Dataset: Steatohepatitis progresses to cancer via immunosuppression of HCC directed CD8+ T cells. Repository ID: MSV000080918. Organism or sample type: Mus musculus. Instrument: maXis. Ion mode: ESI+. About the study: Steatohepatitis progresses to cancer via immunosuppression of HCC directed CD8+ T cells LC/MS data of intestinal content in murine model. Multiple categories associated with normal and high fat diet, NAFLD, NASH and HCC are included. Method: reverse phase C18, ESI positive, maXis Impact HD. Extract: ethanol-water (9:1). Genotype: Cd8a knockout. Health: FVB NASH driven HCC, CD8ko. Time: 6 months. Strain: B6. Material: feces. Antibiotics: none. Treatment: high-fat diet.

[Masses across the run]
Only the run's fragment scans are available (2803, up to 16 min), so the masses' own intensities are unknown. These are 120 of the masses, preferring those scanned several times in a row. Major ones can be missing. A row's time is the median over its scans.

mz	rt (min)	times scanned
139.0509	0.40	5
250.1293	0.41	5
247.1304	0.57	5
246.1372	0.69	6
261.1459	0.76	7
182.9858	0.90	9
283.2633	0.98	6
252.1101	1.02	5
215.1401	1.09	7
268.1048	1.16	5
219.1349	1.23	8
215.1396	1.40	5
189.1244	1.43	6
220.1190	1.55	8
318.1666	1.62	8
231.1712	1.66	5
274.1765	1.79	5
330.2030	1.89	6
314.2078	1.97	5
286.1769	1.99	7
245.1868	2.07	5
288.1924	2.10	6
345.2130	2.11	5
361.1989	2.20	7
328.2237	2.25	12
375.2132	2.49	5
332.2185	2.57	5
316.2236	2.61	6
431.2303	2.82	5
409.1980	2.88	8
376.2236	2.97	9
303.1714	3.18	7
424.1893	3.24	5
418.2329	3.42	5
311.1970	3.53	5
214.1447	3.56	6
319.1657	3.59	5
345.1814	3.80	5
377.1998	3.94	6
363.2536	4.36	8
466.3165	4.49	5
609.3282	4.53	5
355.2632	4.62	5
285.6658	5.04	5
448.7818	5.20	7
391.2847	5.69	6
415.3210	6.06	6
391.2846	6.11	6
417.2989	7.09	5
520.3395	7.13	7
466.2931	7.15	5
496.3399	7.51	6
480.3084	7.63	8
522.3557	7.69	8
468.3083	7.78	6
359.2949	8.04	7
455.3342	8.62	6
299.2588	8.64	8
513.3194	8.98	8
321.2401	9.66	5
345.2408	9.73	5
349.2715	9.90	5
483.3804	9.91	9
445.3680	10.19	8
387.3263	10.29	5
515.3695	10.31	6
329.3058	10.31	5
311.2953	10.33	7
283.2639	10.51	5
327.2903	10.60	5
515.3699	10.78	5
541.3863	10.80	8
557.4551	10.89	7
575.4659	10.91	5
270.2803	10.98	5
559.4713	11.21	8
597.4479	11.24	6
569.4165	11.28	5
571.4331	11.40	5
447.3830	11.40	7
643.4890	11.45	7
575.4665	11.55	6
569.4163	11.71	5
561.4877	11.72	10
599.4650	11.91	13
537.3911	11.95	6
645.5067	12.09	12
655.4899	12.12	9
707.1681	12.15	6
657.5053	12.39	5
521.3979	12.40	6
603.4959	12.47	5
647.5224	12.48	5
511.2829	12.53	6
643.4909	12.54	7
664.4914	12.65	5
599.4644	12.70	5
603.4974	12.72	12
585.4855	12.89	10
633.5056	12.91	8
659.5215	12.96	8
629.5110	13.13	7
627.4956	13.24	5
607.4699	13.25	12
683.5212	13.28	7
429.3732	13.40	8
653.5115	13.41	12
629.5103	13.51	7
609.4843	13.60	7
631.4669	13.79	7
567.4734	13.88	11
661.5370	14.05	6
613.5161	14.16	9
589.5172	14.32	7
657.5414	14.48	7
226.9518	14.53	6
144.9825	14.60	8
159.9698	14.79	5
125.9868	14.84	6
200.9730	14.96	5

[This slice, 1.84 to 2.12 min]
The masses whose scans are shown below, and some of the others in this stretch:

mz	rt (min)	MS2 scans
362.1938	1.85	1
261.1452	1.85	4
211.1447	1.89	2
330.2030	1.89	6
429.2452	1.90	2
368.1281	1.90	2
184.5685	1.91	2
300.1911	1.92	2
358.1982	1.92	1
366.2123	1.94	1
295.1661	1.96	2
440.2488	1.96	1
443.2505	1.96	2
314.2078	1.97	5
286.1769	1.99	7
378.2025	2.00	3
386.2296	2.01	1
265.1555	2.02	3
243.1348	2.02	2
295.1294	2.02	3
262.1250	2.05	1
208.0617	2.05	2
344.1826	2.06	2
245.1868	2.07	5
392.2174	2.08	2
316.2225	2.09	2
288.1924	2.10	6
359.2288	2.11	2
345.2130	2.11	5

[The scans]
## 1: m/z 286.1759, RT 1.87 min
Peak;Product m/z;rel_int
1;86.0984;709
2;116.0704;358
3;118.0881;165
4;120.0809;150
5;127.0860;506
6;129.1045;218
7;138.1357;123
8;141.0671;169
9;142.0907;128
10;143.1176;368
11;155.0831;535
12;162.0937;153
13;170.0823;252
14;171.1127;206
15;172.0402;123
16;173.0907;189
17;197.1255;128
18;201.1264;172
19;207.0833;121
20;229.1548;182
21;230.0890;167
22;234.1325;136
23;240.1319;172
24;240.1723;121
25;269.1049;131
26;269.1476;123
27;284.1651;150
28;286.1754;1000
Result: Likely formula C13H23N3O4 ([M+H]+, ion C13H24N3O4+). (p = 0.83).
Annotated peaks:
  m/z 86.0984 C5H12N+
  m/z 116.0704 C5H10NO2+
  m/z 118.0881 C5H12NO2+
  m/z 120.0809 C8H10N+
  m/z 127.0860 C6H11N2O+
  m/z 129.1045 C6H13N2O+
  m/z 141.0671 C6H9N2O2+
  m/z 143.1176 C7H15N2O+
  m/z 155.0831 C7H11N2O2+
  m/z 162.0937 C10H12NO+
  m/z 170.0823 C8H12NO3+
  m/z 171.1127 C8H15N2O2+
  m/z 229.1548 C11H21N2O3+
  m/z 240.1723 C12H22N3O2+
  m/z 286.1754 C13H24N3O4+ precursor
Ranked candidates for C13H23N3O4 [M+H]+:
  CC(C)CC(N)C(=O)NCC(=O)N1CCCC1C(=O)O: 31%
  Gly-Leu-Pro, CC(C)CC(NC(=O)CN)C(=O)N1CCCC1C(=O)O: 4%
  other: 65%

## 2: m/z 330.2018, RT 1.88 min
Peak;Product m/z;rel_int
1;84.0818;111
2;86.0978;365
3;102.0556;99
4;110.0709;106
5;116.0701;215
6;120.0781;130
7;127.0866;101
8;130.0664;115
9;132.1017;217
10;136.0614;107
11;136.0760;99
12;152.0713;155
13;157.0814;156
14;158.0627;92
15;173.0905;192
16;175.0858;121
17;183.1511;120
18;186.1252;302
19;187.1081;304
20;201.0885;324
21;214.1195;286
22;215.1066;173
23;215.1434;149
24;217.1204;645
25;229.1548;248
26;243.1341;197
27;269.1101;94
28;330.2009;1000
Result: Likely formula C15H27N3O5 ([M+H]+, ion C15H28N3O5+). A better scan would help confirm this. (p = 0.71).
Annotated peaks:
  m/z 84.0818 C5H10N+
  m/z 86.0978 C5H12N+
  m/z 102.0556 C4H8NO2+
  m/z 110.0709 C5H8N3+
  m/z 116.0701 C5H10NO2+
  m/z 120.0781 C3H10N3O2+
  m/z 127.0866 C6H11N2O+
  m/z 130.0664 C9H8N+
  m/z 132.1017 C6H14NO2+
  m/z 136.0614 C4H10NO4+
  m/z 136.0760 C8H10NO+
  m/z 152.0713 C8H10NO2+
  m/z 175.0858 C10H11N2O+
  m/z 183.1511 C10H19N2O+
  m/z 186.1252 C8H16N3O2+
  m/z 187.1081 C8H15N2O3+
  m/z 201.0885 C8H13N2O4+
  m/z 214.1195 C9H16N3O3+
  m/z 215.1066 C14H15O2+
  m/z 217.1204 C9H17N2O4+
  m/z 229.1548 C11H21N2O3+
  m/z 243.1341 C11H19N2O4+
  m/z 330.2009 C15H28N3O5+ precursor
Ranked candidates for C15H27N3O5 [M+H]+:
  Ile-Pro-Thr, CCC(C)C(N)C(=O)N1CCCC1C(=O)NC(C(=O)O)C(C)O: 15%
  Leu-Pro-Thr, CC(C)CC(N)C(=O)N1CCCC1C(=O)NC(C(=O)O)C(C)O: 7%
  Thr-Pro-Ile, CCC(C)C(NC(=O)C1CCCN1C(=O)C(N)C(C)O)C(=O)O: 5%
  other: 73%

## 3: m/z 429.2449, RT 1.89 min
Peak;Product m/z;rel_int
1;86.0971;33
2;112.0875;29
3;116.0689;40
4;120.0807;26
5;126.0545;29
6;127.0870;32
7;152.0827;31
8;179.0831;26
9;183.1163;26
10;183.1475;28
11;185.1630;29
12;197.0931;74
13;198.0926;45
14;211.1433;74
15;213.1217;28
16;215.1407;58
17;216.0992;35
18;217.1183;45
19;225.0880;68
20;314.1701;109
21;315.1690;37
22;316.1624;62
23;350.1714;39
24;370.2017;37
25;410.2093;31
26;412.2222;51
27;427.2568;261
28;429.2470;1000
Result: Neutral losses: NH3 to 412.2222. By mass alone: 86.0971 C5H12N+.

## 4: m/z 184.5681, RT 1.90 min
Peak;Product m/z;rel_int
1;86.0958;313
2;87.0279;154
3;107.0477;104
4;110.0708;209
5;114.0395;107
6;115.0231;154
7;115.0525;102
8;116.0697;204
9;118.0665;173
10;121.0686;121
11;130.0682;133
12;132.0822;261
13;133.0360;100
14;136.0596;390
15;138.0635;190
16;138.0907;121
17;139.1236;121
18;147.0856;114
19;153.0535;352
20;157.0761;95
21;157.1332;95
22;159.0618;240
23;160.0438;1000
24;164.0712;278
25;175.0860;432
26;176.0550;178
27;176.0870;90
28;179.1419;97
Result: No annotation.

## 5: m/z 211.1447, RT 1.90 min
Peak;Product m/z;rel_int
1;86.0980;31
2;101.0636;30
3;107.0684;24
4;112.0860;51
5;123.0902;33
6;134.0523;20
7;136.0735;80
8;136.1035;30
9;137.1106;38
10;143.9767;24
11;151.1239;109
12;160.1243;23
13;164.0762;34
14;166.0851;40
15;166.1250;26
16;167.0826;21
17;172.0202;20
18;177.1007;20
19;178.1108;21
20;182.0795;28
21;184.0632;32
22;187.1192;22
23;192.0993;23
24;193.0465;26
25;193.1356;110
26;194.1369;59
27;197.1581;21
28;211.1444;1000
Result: Tentative composition C11H19N2O2+.

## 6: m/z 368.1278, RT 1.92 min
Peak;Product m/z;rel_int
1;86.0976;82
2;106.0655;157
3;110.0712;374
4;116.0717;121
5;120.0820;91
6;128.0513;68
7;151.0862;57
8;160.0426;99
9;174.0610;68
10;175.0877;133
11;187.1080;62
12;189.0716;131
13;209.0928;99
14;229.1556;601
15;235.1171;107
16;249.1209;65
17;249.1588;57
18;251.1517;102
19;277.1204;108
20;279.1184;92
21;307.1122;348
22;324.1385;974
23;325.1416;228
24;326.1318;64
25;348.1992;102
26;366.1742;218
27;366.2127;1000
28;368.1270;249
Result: Likely formula C16H21N3O5S ([M+H]+, ion C16H22N3O5S+). A better scan would help confirm this. (p = 0.91).
Annotated peaks:
  m/z 86.0976 C5H12N+
  m/z 106.0655 C7H8N+
  m/z 110.0712 C5H8N3+
  m/z 116.0717 C5H10NO2+
  m/z 120.0820 C8H10N+
  m/z 128.0513 C9H6N+
  m/z 151.0862 C8H11N2O+
  m/z 160.0426 C6H10NO2S+
  m/z 175.0877 C10H11N2O+
  m/z 187.1080 C8H15N2O3+
  m/z 209.0928 C10H13N2O3+
  m/z 235.1171 C14H19OS+
  m/z 249.1588 C14H21N2O2+
  m/z 279.1184 C14H19N2O2S+
  m/z 307.1122 C15H19N2O3S+
  m/z 324.1385 C15H22N3O3S+
  m/z 368.1270 C16H22N3O5S+ precursor
Ranked candidates for C16H21N3O5S [M+H]+:
  CC1(C)SC(C(NC(=O)C(N)c2ccccc2)C(=O)O)NC1C(=O)O: 46%
  other: 54%

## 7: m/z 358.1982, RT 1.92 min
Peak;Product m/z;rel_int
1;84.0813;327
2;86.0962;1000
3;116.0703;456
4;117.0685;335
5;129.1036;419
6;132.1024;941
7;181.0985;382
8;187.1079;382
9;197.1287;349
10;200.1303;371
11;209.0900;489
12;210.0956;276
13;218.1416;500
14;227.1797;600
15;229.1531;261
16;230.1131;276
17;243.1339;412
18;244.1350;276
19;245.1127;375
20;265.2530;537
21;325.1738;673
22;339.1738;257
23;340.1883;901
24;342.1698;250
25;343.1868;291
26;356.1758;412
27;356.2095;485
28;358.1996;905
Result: Tentative composition C16H28N3O6+. (p = 0.59).
Annotated peaks:
  m/z 84.0813 C5H10N+
  m/z 86.0962 C5H12N+
  m/z 116.0703 C5H10NO2+
  m/z 129.1036 C6H13N2O+
  m/z 132.1024 C6H14NO2+
  m/z 181.0985 C9H13N2O2+
  m/z 187.1079 C8H15N2O3+
  m/z 197.1287 C10H17N2O2+
  m/z 200.1303 C10H18NO3+
  m/z 230.1131 C9H16N3O4+
  m/z 243.1339 C11H19N2O4+
  m/z 244.1350 C15H18NO2+
  m/z 245.1127 C10H17N2O5+
  m/z 340.1883 C16H26N3O5+
  m/z 342.1698 C15H24N3O6+
  m/z 358.1996 C16H28N3O6+ precursor

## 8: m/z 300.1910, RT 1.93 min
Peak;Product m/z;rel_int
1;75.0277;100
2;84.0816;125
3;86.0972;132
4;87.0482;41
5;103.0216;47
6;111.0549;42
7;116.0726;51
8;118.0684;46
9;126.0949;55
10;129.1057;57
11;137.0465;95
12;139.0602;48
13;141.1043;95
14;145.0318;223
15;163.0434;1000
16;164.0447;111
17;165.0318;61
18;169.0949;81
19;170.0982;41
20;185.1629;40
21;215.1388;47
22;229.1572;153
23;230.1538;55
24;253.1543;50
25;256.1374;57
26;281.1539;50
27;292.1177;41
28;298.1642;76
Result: By mass alone: 141.1043 C7H13N2O+, 116.0726 C5H10NO2+, 86.0972 C5H12N+, 84.0816 C5H10N+.

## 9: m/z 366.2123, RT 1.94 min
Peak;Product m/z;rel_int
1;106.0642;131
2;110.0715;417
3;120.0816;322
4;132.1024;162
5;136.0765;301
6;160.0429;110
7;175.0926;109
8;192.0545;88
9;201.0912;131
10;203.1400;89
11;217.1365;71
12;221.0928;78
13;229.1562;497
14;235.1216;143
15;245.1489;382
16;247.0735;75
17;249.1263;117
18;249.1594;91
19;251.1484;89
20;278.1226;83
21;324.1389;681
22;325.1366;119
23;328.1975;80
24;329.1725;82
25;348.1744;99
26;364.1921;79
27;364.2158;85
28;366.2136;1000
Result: Tentative composition C17H28N5O4+. A better scan would help confirm this. (p = 0.72).
Annotated peaks:
  m/z 106.0642 C7H8N+
  m/z 110.0715 C5H8N3+
  m/z 120.0816 C8H10N+
  m/z 132.1024 C6H14NO2+
  m/z 136.0765 C8H10NO+
  m/z 201.0912 C13H13O2+
  m/z 203.1400 C9H19N2O3+
  m/z 217.1365 C13H17N2O+
  m/z 221.0928 C11H13N2O3+
  m/z 229.1562 C11H21N2O3+
  m/z 249.1263 C13H17N2O3+
  m/z 328.1975 C14H26N5O4+
  m/z 366.2136 C17H28N5O4+ precursor
Ranked candidates for C17H27N5O4 [M+H]+:
  CCC(C)C(NC(=O)C1CCCN1C(=O)C(N)Cc1cnc[nH]1)C(=O)O: 9%
  CC(C)CC(NC(=O)C1CCCN1C(=O)C(N)Cc1cnc[nH]1)C(=O)O: 6%
  CC(C)CC(NC(=O)C(N)Cc1cnc[nH]1)C(=O)N1CCCC1C(=O)O: 4%
  CCC(C)C(NC(=O)C(N)Cc1cnc[nH]1)C(=O)N1CCCC1C(=O)O: 4%
  other: 77%

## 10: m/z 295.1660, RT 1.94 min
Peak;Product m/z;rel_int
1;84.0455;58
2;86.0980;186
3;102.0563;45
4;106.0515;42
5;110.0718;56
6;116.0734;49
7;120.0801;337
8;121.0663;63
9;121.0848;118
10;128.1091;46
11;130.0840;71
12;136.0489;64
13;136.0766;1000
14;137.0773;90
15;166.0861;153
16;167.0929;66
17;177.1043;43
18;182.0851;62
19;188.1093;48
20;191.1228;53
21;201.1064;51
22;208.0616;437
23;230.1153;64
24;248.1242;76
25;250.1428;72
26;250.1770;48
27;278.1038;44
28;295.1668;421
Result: Likely formula C15H22N2O4 ([M+H]+, ion C15H23N2O4+). (p = 0.95).
Annotated peaks:
  m/z 84.0455 C4H6NO+
  m/z 86.0980 C5H12N+
  m/z 102.0563 C4H8NO2+
  m/z 106.0515 C3H8NO3+
  m/z 120.0801 C8H10N+
  m/z 121.0663 C8H9O+
  m/z 128.1091 C7H14NO+
  m/z 136.0766 C8H10NO+
  m/z 166.0861 C9H12NO2+
  m/z 177.1043 C10H13N2O+
  m/z 188.1093 C12H14NO+
  m/z 208.0616 C10H10NO4+
  m/z 250.1428 C14H20NO3+
  m/z 295.1668 C15H23N2O4+ precursor
Ranked candidates for C15H22N2O4 [M+H]+:
  H-Tyr-Leu-OH, CC(C)CC(NC(=O)C(N)Cc1ccc(O)cc1)C(=O)O: 16%
  H-Leu-Tyr-OH, CC(C)CC(N)C(=O)NC(Cc1ccc(O)cc1)C(=O)O: 7%
  Ile-Tyr, CCC(C)C(N)C(=O)NC(Cc1ccc(O)cc1)C(=O)O: 4%
  H-Tyr-Ile-OH, CCC(C)C(NC(=O)C(N)Cc1ccc(O)cc1)C(=O)O: 4%
  other: 69%

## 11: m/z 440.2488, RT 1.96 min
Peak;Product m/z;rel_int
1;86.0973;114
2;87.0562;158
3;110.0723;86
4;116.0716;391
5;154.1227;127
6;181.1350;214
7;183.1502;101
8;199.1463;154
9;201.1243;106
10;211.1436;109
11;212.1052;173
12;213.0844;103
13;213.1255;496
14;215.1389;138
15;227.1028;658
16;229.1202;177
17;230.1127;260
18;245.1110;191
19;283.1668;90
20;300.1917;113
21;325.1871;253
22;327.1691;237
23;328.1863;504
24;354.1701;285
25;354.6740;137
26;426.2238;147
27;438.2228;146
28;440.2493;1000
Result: Likely formula C20H33N5O6 ([M+H]+, ion C20H34N5O6+). (p = 0.82).
Annotated peaks:
  m/z 86.0973 C5H12N+
  m/z 87.0562 C3H7N2O+
  m/z 110.0723 C5H8N3+
  m/z 116.0716 C5H10NO2+
  m/z 154.1227 C9H16NO+
  m/z 181.1350 C10H17N2O+
  m/z 183.1502 C10H19N2O+
  m/z 199.1463 C10H19N2O2+
  m/z 201.1243 C9H17N2O3+
  m/z 213.0844 C4H13N4O6+
  m/z 213.1255 C10H17N2O3+
  m/z 215.1389 C10H19N2O3+
  m/z 227.1028 C10H15N2O4+
  m/z 229.1202 C10H17N2O4+
  m/z 283.1668 C14H23N2O4+
  m/z 325.1871 C15H25N4O4+
  m/z 328.1863 C15H26N3O5+
  m/z 440.2493 C20H34N5O6+ precursor

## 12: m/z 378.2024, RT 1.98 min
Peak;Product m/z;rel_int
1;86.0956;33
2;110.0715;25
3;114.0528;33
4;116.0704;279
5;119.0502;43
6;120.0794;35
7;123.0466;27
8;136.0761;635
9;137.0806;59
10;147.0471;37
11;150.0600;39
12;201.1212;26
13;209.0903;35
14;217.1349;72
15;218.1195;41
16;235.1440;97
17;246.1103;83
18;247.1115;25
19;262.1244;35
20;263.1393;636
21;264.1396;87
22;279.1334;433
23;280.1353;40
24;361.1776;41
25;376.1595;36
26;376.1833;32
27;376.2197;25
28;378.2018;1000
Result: Tentatively Val-Tyr-Pro, CC(C)C(N)C(=O)NC(Cc1ccc(O)cc1)C(=O)N1CCCC1C(=O)O or a related isomer (C19H27N3O5, [M+H]+). (p = 0.52).
Annotated peaks:
  m/z 86.0956 C5H12N+
  m/z 116.0704 C5H10NO2+
  m/z 119.0502 C8H7O+
  m/z 136.0761 C8H10NO+
  m/z 217.1349 C13H17N2O+
  m/z 218.1195 C13H16NO2+
  m/z 235.1440 C13H19N2O2+
  m/z 246.1103 C9H16N3O5+
  m/z 262.1244 C18H16NO+
  m/z 263.1393 C14H19N2O3+
  m/z 264.1396 C18H18NO+
  m/z 279.1334 C14H19N2O4+
  m/z 361.1776 C19H25N2O5+
  m/z 378.2018 C19H28N3O5+ precursor
Ranked candidates for C19H27N3O5 [M+H]+:
  Val-Tyr-Pro, CC(C)C(N)C(=O)NC(Cc1ccc(O)cc1)C(=O)N1CCCC1C(=O)O: 13%
  NCCCCC(=O)NC(Cc1ccc(O)cc1)C(=O)N1CCCC1C(=O)O (in silico): 11%
  Tyr-Val-Pro, CC(C)C(NC(=O)C(N)Cc1ccc(O)cc1)C(=O)N1CCCC1C(=O)O: 7%
  other: 69%

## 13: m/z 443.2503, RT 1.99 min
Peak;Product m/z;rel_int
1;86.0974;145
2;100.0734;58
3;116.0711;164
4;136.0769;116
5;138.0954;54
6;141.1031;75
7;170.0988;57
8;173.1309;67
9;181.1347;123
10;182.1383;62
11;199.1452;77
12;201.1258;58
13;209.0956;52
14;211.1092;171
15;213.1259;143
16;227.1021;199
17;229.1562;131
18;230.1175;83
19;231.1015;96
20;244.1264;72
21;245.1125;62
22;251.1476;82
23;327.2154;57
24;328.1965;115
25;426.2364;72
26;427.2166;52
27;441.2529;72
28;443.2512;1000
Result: Likely formula C20H34N4O7 ([M+H]+, ion C20H35N4O7+). A better scan would help confirm this. (p = 0.75).
Annotated peaks:
  m/z 86.0974 C5H12N+
  m/z 116.0711 C5H10NO2+
  m/z 136.0769 C8H10NO+
  m/z 141.1031 C7H13N2O+
  m/z 170.0988 C12H12N+
  m/z 173.1309 C8H17N2O2+
  m/z 181.1347 C10H17N2O+
  m/z 199.1452 C10H19N2O2+
  m/z 201.1258 C9H17N2O3+
  m/z 211.1092 C10H15N2O3+
  m/z 213.1259 C10H17N2O3+
  m/z 227.1021 C10H15N2O4+
  m/z 229.1562 C11H21N2O3+
  m/z 230.1175 C14H16NO2+
  m/z 231.1015 C14H15O3+
  m/z 427.2166 C19H31N4O7+
  m/z 443.2512 C20H35N4O7+ precursor

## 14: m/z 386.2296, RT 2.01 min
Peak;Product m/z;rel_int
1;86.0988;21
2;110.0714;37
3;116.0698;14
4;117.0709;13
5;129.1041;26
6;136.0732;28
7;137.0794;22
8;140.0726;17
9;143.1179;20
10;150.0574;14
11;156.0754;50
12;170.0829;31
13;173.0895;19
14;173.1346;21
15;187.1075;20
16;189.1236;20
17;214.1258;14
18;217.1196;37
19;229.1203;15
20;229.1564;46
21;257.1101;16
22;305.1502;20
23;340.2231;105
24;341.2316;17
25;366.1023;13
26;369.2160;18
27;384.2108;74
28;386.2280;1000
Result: Tentative composition C18H32N3O6+. A better scan would help confirm this. (p = 0.76).
Annotated peaks:
  m/z 110.0714 C5H8N3+
  m/z 116.0698 C5H10NO2+
  m/z 117.0709 C9H9+
  m/z 129.1041 C6H13N2O+
  m/z 136.0732 C3H10N3O3+
  m/z 140.0726 C7H10NO2+
  m/z 143.1179 C7H15N2O+
  m/z 170.0829 C8H12NO3+
  m/z 173.1346 C13H17+
  m/z 187.1075 C8H15N2O3+
  m/z 189.1236 C8H17N2O3+
  m/z 217.1196 C9H17N2O4+
  m/z 229.1203 C10H17N2O4+
  m/z 229.1564 C11H21N2O3+
  m/z 305.1502 C16H21N2O4+
  m/z 340.2231 C17H30N3O4+
  m/z 386.2280 C18H32N3O6+ precursor

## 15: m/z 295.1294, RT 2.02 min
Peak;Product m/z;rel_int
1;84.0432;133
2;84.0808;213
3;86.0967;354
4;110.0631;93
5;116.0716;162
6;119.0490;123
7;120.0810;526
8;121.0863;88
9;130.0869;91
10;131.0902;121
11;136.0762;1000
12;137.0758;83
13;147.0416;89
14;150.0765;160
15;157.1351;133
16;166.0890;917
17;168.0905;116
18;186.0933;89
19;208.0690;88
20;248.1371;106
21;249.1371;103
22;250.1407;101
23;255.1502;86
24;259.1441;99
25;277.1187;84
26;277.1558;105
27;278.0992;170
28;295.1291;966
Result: [M+H]+ of C14H18N2O5; best candidate, uncertain: Glutamylphenylalanine, NC(CCC(=O)NC(Cc1ccccc1)C(=O)O)C(=O)O. (p = 0.58). Class: Carboxylic acids and derivatives.
Annotated peaks:
  m/z 84.0432 C4H6NO+
  m/z 84.0808 C5H10N+
  m/z 86.0967 C5H12N+
  m/z 116.0716 C5H10NO2+
  m/z 119.0490 C8H7O+
  m/z 120.0810 C8H10N+
  m/z 130.0869 C6H12NO2+
  m/z 136.0762 C8H10NO+
  m/z 147.0416 C4H7N2O4+
  m/z 150.0765 C5H12NO4+
  m/z 186.0933 C12H12NO+
  m/z 277.1187 C14H17N2O4+
  m/z 295.1291 C14H19N2O5+ precursor
Ranked candidates for C14H18N2O5 [M+H]+:
  Glutamylphenylalanine, NC(CCC(=O)NC(Cc1ccccc1)C(=O)O)C(=O)O: 58%
  4-amino-4-[(1-carboxy-2-phenylethyl)carbamoyl]butanoic acid, NC(CCC(=O)O)C(=O)NC(Cc1ccccc1)C(=O)O: 10%
  CC(=O)C(CC(=O)O)NC(=O)C(N)Cc1ccc(O)cc1: 4%
  other: 28%

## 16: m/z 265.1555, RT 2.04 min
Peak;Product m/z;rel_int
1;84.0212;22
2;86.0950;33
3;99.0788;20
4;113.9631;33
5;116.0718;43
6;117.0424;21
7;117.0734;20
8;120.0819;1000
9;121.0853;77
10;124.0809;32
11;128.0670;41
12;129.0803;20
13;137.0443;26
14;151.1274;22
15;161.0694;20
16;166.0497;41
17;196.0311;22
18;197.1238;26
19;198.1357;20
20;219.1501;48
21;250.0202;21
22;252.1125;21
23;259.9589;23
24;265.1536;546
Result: Likely Phenylalanylvaline, CC(C)C(NC(=O)C(N)Cc1ccccc1)C(=O)O or a close isomer (C14H20N2O3, [M+H]+). (p = 0.77).
Annotated peaks:
  m/z 116.0718 C5H10NO2+
  m/z 120.0819 C8H10N+
  m/z 166.0497 C8H8NO3+
  m/z 219.1501 C13H19N2O+
  m/z 265.1536 C14H21N2O3+ precursor

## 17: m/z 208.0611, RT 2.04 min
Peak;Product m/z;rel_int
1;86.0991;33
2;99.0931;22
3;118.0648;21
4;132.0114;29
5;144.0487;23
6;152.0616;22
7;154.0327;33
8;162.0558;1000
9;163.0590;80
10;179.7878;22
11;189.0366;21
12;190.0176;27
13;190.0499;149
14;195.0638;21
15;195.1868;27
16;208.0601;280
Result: Tentative composition C10H10NO4+. A better scan would help confirm this. (p = 0.89).
Annotated peaks:
  m/z 162.0558 C9H8NO2+
  m/z 190.0499 C10H8NO3+
  m/z 208.0601 C10H10NO4+ precursor

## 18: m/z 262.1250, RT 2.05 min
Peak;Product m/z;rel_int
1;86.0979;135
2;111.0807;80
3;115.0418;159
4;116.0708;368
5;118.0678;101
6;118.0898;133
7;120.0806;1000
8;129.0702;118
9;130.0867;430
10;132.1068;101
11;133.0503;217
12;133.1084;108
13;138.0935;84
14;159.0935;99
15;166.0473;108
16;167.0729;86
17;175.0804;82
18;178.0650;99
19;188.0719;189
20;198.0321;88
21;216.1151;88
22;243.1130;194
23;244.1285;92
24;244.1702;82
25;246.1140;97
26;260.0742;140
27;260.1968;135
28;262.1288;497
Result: By mass alone: 138.0935 C8H12NO+, 86.0979 C5H12N+.

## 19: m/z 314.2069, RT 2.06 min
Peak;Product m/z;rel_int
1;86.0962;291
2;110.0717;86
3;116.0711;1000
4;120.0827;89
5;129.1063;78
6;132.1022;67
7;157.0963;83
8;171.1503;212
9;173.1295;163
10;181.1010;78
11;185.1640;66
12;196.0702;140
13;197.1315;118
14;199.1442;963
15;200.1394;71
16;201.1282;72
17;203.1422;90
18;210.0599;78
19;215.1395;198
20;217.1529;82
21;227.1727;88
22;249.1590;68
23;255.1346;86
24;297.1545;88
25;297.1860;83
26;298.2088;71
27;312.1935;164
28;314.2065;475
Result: Tentative composition C15H28N3O4+. (p = 0.57).
Annotated peaks:
  m/z 86.0962 C5H12N+
  m/z 110.0717 C5H8N3+
  m/z 116.0711 C5H10NO2+
  m/z 120.0827 C8H10N+
  m/z 132.1022 C6H14NO2+
  m/z 157.0963 C7H13N2O2+
  m/z 171.1503 C9H19N2O+
  m/z 173.1295 C8H17N2O2+
  m/z 181.1010 C14H13+
  m/z 185.1640 C10H21N2O+
  m/z 199.1442 C10H19N2O2+
  m/z 200.1394 C9H18N3O2+
  m/z 201.1282 C14H17O+
  m/z 215.1395 C10H19N2O3+
  m/z 249.1590 C14H21N2O2+
  m/z 255.1346 C12H19N2O4+
  m/z 314.2065 C15H28N3O4+ precursor
Ranked candidates for C15H27N3O4 [M+H]+:
  Val-Val-Pro, CC(C)C(N)C(=O)NC(C(=O)N1CCCC1C(=O)O)C(C)C: 6%
  CC(C)CC(N)C(=O)NC(C)(C)C(=O)N1CCCC1C(=O)O (in silico): 4%
  other: 90%

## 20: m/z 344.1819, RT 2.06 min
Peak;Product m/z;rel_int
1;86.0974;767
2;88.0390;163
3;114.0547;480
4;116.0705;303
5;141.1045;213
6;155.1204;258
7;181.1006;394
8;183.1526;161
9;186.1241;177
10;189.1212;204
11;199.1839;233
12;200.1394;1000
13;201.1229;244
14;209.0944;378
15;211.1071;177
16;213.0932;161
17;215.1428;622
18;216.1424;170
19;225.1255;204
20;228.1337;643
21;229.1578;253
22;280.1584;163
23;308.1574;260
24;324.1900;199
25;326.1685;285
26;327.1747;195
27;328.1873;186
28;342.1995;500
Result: Neutral losses: C8H13NO5 to 141.1045. By mass alone: 141.1045 C7H13N2O+, 116.0705 C5H10NO2+, 88.0390 C3H6NO2+, 86.0974 C5H12N+. Tentative formulas, best first: C15H26N3O6+ 0.31.

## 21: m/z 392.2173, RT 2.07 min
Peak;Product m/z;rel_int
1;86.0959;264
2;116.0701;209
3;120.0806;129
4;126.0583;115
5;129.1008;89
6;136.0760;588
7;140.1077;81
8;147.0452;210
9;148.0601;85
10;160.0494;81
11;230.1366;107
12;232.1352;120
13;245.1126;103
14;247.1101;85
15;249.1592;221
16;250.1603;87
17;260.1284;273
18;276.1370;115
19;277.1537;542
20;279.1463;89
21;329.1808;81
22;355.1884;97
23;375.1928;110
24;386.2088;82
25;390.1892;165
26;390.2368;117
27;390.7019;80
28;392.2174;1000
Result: Tentative composition C20H30N3O5+. A better scan would help confirm this. (p = 0.76).
Annotated peaks:
  m/z 86.0959 C5H12N+
  m/z 116.0701 C5H10NO2+
  m/z 120.0806 C8H10N+
  m/z 136.0760 C8H10NO+
  m/z 140.1077 C8H14NO+
  m/z 147.0452 C9H7O2+
  m/z 148.0601 C5H10NO4+
  m/z 232.1352 C14H18NO2+
  m/z 245.1126 C10H17N2O5+
  m/z 247.1101 C13H15N2O3+
  m/z 249.1592 C14H21N2O2+
  m/z 260.1284 C15H18NO3+
  m/z 277.1537 C15H21N2O3+
  m/z 375.1928 C20H27N2O5+
  m/z 392.2174 C20H30N3O5+ precursor
Ranked candidates for C20H29N3O5 [M+H]+:
  Leu-Tyr-Pro, CC(C)CC(N)C(=O)NC(Cc1ccc(O)cc1)C(=O)N1CCCC1C(=O)O: 11%
  Ile-Tyr-Pro, CCC(C)C(N)C(=O)NC(Cc1ccc(O)cc1)C(=O)N1CCCC1C(=O)O: 7%
  Tyr-Ile-Pro, CCC(C)C(NC(=O)C(N)Cc1ccc(O)cc1)C(=O)N1CCCC1C(=O)O: 5%
  Tyr-Leu-Pro, CC(C)CC(NC(=O)C(N)Cc1ccc(O)cc1)C(=O)N1CCCC1C(=O)O: 5%
  other: 72%

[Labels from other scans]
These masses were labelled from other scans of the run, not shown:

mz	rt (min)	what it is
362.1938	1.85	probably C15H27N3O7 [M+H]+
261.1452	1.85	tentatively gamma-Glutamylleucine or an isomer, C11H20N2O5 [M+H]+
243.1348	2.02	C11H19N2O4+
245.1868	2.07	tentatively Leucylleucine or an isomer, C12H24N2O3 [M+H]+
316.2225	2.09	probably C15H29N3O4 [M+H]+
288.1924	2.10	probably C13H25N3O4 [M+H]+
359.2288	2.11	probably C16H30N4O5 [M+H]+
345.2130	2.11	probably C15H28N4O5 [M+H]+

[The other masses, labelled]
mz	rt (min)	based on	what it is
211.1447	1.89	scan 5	tentatively C11H19N2O2+
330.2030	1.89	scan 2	probably C15H27N3O5 [M+H]+
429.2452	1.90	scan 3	no label
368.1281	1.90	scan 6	probably C16H21N3O5S [M+H]+
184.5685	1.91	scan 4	no label
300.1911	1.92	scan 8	no label
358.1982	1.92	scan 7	tentatively C16H28N3O6+
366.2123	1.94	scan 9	tentatively C17H28N5O4+
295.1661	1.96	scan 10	probably C15H22N2O4 [M+H]+
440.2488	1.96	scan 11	probably C20H33N5O6 [M+H]+
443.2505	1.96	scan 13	probably C20H34N4O7 [M+H]+
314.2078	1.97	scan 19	tentatively C15H28N3O4+
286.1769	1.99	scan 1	probably C13H23N3O4 [M+H]+
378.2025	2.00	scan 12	tentatively Val-Tyr-Pro or an isomer, C19H27N3O5 [M+H]+
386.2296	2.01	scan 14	tentatively C18H32N3O6+
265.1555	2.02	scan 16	likely Phenylalanylvaline or an isomer, C14H20N2O3 [M+H]+
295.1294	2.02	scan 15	tentatively Glutamylphenylalanine, C14H18N2O5 [M+H]+
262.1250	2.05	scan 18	no label
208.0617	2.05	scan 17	tentatively C10H10NO4+
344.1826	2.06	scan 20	no label
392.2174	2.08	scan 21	tentatively C20H30N3O5+